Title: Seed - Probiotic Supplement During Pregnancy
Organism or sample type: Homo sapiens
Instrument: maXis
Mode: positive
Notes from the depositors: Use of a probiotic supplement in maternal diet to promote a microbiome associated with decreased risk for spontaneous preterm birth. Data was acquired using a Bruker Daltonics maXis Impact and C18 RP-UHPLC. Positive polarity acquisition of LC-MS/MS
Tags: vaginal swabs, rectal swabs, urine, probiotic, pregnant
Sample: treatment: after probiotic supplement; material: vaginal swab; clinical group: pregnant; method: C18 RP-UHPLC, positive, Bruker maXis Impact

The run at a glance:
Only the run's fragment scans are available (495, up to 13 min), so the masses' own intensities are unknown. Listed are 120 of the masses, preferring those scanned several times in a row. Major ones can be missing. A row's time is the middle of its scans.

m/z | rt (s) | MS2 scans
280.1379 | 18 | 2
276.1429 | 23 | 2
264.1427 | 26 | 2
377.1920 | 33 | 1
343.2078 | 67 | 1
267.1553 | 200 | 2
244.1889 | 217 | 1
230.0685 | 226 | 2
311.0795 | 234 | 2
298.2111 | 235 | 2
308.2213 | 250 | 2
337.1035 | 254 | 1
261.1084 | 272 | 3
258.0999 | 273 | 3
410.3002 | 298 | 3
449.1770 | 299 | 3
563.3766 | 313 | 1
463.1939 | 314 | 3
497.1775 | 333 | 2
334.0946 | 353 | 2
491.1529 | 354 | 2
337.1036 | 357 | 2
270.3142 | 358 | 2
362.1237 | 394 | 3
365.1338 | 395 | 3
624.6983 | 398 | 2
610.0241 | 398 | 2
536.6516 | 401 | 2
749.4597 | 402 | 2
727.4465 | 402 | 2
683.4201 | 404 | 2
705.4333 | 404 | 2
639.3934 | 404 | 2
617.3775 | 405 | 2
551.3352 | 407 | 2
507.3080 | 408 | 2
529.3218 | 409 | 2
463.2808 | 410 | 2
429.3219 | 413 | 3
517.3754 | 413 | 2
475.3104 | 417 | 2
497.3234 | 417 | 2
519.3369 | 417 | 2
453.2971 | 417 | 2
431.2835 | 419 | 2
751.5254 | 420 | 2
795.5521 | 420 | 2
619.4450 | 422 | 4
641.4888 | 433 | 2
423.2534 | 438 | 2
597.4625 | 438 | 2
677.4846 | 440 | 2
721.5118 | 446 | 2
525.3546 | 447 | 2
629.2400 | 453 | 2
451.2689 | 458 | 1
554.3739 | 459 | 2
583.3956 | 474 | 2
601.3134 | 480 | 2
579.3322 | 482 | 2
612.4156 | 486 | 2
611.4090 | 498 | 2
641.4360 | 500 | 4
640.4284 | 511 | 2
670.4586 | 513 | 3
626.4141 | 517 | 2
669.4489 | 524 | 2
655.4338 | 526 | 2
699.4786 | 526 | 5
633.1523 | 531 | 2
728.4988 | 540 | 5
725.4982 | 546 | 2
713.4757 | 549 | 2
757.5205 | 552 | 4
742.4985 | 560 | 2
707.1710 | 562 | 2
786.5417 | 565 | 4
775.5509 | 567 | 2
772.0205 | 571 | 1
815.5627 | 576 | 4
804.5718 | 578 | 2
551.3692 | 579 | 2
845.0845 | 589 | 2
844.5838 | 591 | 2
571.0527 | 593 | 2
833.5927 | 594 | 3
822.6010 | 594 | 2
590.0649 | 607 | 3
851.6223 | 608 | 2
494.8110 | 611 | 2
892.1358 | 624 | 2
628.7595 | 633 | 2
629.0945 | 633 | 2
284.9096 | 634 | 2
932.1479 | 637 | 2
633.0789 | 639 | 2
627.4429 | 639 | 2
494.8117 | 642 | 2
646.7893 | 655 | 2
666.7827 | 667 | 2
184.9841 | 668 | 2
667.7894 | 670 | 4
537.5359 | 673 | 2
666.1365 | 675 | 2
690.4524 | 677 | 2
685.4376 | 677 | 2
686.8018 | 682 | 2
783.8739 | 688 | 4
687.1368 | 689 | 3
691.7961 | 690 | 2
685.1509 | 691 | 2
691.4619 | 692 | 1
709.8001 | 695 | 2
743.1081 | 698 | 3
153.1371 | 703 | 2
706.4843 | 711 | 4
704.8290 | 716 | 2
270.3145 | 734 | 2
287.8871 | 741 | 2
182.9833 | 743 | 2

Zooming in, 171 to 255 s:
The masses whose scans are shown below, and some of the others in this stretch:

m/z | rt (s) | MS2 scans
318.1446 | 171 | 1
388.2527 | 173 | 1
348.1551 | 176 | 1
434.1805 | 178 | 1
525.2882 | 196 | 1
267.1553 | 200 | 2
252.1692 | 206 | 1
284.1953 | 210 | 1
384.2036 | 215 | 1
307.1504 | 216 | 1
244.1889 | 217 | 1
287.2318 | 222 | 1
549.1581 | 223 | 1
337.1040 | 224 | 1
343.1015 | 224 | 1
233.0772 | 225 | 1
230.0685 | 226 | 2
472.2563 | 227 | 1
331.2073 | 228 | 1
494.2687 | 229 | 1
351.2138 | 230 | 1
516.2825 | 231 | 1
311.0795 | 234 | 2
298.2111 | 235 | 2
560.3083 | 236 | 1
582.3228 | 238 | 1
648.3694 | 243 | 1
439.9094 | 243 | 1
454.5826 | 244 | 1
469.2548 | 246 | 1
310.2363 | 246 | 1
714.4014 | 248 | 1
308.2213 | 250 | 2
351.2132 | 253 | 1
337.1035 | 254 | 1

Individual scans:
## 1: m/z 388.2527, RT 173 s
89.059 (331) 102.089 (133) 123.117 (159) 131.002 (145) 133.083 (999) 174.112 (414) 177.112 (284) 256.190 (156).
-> Best ion formula, uncertain: C16H38NO9+.
Peak formulas, by exact mass:
- 256.190: C14H26NO3+
- 177.112: C8H17O4+
- 174.112: C8H16NO3+
- 123.117: C9H15+
- 89.059: C4H9O2+

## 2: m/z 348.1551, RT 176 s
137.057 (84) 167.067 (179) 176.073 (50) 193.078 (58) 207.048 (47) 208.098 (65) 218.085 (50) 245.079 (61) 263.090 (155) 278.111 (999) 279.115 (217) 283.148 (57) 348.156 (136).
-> Best ion formula, uncertain: C17H22N3O5+.
Peak formulas, by exact mass:
- 348.156: C17H22N3O5+ precursor
- 278.111: C13H16N3O4+ loss of C4H6O
- 263.090: C14H15O5+ loss of C3H7N3
- 245.079: C14H13O4+ loss of C3H9N3O
- 208.098: C11H14NO3+ loss of C6H8N2O2
- 176.073: C10H10NO2+ loss of C7H12N2O3
- 167.067: C4H11N2O5+ loss of C13H11N
- 137.057: C3H9N2O4+

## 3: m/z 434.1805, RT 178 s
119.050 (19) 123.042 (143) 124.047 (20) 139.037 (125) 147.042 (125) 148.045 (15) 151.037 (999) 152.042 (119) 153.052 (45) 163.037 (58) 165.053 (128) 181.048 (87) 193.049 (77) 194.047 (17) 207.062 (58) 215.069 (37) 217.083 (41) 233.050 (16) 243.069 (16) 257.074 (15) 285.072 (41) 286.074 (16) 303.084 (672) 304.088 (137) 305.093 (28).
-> Best ion formula, uncertain: C22H28NO8+.
Peak formulas, by exact mass:
- 303.084: C16H15O6+ loss of C6H13NO2
- 193.049: C10H9O4+
- 181.048: C9H9O4+
- 165.053: C9H9O3+
- 151.037: C8H7O3+

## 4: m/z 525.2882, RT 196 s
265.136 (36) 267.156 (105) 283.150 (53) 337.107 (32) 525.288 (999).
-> Composition C22H46NaO12+; not identified further. Another ion of the same compound would help confirm this.

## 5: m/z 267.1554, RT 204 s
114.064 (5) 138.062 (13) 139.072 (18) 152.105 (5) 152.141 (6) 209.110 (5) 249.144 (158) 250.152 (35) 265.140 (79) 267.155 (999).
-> Tentatively Brassylic acid, O=C(O)CCCCCCCCCCCC(=O)O or a related isomer (C13H24O4, [M+Na]+).
Peak formulas, by exact mass:
- 267.155: C13H24NaO4+ precursor
- 249.144: C13H22NaO3+ loss of H2O
- 139.072: C6H12NaO2+ loss of C7H12O2
Structure candidates for C13H24O4 [M+Na]+, most likely first:
- Brassylic acid, O=C(O)CCCCCCCCCCCC(=O)O 0.40
- 7-Megastigmene-3,5,6,9-tetraol, CC(O)C=CC1(O)C(C)(C)CC(O)CC1(C)O 0.03
- not listed 0.57

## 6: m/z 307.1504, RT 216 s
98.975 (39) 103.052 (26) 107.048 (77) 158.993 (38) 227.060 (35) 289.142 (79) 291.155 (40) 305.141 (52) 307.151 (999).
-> Best ion formula, uncertain: C15H24NaO5+. This scan alone may not settle the call.

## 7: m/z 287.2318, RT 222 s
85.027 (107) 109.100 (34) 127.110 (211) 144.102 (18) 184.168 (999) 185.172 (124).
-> Composition C15H31N2O3+; not identified further. Some main peaks are unassigned, so the spectrum may be mixed.

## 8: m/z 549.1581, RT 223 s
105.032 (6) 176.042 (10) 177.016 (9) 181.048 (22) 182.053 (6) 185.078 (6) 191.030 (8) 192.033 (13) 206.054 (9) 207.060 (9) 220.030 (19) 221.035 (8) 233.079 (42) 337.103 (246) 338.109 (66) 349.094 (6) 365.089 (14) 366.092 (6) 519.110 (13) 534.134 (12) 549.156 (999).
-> Tentatively COc1cc(C(=O)OCC2OC(Oc3cc(OC)c(OC)c(OC)c3)C(O)C(O)C2O)cc(OC)c1O or a related isomer (C24H30O13, [M+Na]+). Another ion of the same compound would help confirm this.
Peak formulas, by exact mass:
- 549.156: C24H30NaO13+ precursor
- 519.110: C22H24NaO13+ loss of C2H6
- 337.103: C18H18NaO5+

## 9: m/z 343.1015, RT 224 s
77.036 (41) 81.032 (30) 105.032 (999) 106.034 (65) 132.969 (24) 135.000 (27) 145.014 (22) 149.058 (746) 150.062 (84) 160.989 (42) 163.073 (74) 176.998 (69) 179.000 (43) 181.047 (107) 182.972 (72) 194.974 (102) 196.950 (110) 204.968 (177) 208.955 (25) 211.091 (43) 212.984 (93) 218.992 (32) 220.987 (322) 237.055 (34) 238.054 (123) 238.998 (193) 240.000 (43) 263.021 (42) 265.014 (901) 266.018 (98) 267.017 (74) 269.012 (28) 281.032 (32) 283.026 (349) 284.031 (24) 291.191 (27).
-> Best ion formula, uncertain: C15H19O9+. This scan alone may not settle the call. Some main peaks are unassigned, so the spectrum may be mixed.

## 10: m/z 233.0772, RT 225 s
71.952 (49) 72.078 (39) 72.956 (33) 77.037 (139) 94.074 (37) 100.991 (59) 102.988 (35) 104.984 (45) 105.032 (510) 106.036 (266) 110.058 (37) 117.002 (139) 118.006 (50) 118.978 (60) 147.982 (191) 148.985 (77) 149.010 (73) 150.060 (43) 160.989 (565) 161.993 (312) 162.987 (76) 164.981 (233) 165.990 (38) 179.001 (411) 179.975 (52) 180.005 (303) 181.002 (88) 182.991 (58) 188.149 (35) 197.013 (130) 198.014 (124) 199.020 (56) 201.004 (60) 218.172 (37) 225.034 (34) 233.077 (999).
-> Composition C11H14NaO4+; not identified further. Some main peaks are unassigned, so the spectrum may be mixed.

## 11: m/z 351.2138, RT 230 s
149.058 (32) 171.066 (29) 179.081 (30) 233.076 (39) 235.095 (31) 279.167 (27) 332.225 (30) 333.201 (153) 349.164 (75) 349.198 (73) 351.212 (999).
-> Best ion formula, uncertain: C18H32NaO5+. This scan alone may not settle the call.

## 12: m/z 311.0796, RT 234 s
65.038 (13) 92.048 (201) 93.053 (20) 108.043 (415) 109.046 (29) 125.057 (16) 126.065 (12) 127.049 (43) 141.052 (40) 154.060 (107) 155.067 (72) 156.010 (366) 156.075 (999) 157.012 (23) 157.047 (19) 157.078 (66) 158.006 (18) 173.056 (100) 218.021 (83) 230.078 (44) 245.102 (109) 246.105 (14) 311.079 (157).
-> Likely Sulfadimethoxine, COc1cc(NS(=O)(=O)c2ccc(N)cc2)nc(OC)n1 (C12H14N4O4S, [M+H]+). Likely class: Benzene and substituted derivatives.
Peak formulas, by exact mass:
- 311.079: C12H15N4O4S+ precursor
- 245.102: C12H13N4O2+ loss of H2O2S
- 173.056: C6H9N2O4+ loss of C6H6N2S
- 154.060: C6H8N3O2+ (piece *Nc1cc(OC)nc(OC)n1)
- 127.049: C5H7N2O2+ loss of C7H8N2O2S
- 92.048: C6H6N+ (piece *c1ccc(N)cc1)
Structure candidates for C12H14N4O4S [M+H]+, most likely first:
- Sulfadimethoxine, COc1cc(NS(=O)(=O)c2ccc(N)cc2)nc(OC)n1 0.79
- sulphamoprine, COc1cc(OC)nc(NS(=O)(=O)c2ccc(N)cc2)n1 0.09
- Sulfadoxine, COc1ncnc(NS(=O)(=O)c2ccc(N)cc2)c1OC 0.05
- not listed 0.07

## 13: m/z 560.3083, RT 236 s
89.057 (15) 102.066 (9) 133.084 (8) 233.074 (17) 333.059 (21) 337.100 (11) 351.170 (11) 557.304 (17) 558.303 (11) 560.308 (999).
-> Best ion formula, uncertain: C27H46NO11+. This scan alone may not settle the call.

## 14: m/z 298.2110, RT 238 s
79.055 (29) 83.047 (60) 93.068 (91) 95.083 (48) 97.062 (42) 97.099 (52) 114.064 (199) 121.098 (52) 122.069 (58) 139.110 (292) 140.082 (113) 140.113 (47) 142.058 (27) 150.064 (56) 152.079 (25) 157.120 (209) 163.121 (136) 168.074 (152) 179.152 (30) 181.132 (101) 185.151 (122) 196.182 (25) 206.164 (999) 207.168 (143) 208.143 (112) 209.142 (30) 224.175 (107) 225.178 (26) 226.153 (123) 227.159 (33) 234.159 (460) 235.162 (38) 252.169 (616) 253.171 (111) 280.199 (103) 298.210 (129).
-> C15H28N3O3+; most likely C15H27N3O3 as [M+H]+. No structure assigned.
Peak formulas, by exact mass:
- 298.210: C15H28N3O3+ precursor
- 280.199: C15H26N3O2+ loss of H2O
- 252.169: C13H22N3O2+ loss of C2H6O
- 234.159: C13H20N3O+
- 226.153: C11H20N3O2+ loss of C4H8O
- 224.175: C12H22N3O+ loss of C3H6O2
- 208.143: C11H18N3O+ loss of C4H10O2
- 206.164: C12H20N3+ loss of C3H8O3
- 181.132: C10H17N2O+ loss of C5H11NO2
- 140.082: C6H10N3O+ loss of C9H18O2
- 121.098: C4H13N2O2+ loss of C11H15NO
- 93.068: C7H9+

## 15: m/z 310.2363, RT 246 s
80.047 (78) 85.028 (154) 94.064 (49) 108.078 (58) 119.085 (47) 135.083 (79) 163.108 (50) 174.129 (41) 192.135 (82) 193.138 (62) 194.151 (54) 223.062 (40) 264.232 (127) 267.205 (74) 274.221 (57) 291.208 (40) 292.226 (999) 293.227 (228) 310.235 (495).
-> Composition C18H32NO3+; not identified further. This scan alone may not settle the call.
Peak formulas, by exact mass:
- 310.235: C18H32NO3+ precursor
- 292.226: C18H30NO2+ loss of H2O
- 264.232: C17H30NO+ loss of CH2O2
- 119.085: C9H11+ loss of C9H21NO3
- 94.064: C6H8N+
- 85.028: C4H5O2+

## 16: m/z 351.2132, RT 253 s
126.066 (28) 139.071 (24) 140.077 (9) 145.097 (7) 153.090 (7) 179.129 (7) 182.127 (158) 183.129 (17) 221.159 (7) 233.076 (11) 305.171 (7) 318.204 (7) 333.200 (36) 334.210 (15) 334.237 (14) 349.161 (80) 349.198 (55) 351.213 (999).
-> Best ion formula, uncertain: C18H32NaO5+. This scan alone may not settle the call.
Peak formulas, by exact mass:
- 351.213: C18H32NaO5+ precursor
- 333.200: C18H30NaO4+ loss of H2O
- 305.171: C16H26NaO4+ loss of C2H6O
- 179.129: C8H19O4+ loss of C10H13NaO
Structure candidates for C18H32O5 [M+Na]+, most likely first:
- Aspicilin, CC1CCCCCCCCCCC(O)C(O)C(O)C=CC(=O)O1 0.19
- not listed 0.81

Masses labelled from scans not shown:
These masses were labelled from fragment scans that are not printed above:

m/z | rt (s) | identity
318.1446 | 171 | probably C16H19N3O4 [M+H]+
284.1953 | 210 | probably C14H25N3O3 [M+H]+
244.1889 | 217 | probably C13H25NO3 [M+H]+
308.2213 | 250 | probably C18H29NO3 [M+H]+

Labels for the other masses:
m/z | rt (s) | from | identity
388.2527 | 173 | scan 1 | tentatively C16H38NO9+
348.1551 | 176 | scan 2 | tentatively C17H22N3O5+
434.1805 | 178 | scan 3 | tentatively C22H28NO8+
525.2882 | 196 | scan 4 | probably C22H46NaO12+
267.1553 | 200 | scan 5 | tentatively Brassylic acid or an isomer, C13H24O4 [M+Na]+, usually a lab contaminant
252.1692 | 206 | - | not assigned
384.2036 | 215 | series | likely an ethoxylated polymer, one of a series with steps of C2H4O
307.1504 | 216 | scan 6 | tentatively C15H24NaO5+
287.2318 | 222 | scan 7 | probably C15H31N2O3+ (the spectrum may be mixed)
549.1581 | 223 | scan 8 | tentatively COc1cc(C(=O)OCC2OC(Oc3cc(OC)c(OC)c(OC)c3)C(O)C(O)C2O)cc(OC)c1O or an isomer, C24H30O13 [M+Na]+
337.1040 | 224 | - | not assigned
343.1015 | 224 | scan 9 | tentatively C15H19O9+ (the spectrum may be mixed)
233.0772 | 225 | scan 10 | probably C11H14NaO4+ (the spectrum may be mixed)
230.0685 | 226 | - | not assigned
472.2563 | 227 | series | likely an ethoxylated polymer, one of a series with steps of C2H4O
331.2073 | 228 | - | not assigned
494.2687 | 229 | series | likely an ethoxylated polymer, one of a series with steps of C2H4O
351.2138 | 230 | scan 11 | tentatively C18H32NaO5+
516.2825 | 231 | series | likely an ethoxylated polymer, one of a series with steps of C2H4O
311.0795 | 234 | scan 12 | likely Sulfadimethoxine, C12H14N4O4S [M+H]+, often an added standard
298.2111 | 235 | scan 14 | probably C15H27N3O3 [M+H]+
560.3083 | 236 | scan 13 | tentatively C27H46NO11+, in a PEG-type series, so probably a contaminant
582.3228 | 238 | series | likely an ethoxylated polymer, one of a series with steps of C2H4O
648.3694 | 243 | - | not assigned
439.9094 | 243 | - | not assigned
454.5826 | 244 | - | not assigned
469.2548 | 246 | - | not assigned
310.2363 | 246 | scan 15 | probably C18H32NO3+
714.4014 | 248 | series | likely an ethoxylated polymer, one of a series with steps of C2H4O
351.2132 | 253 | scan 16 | tentatively C18H32NaO5+
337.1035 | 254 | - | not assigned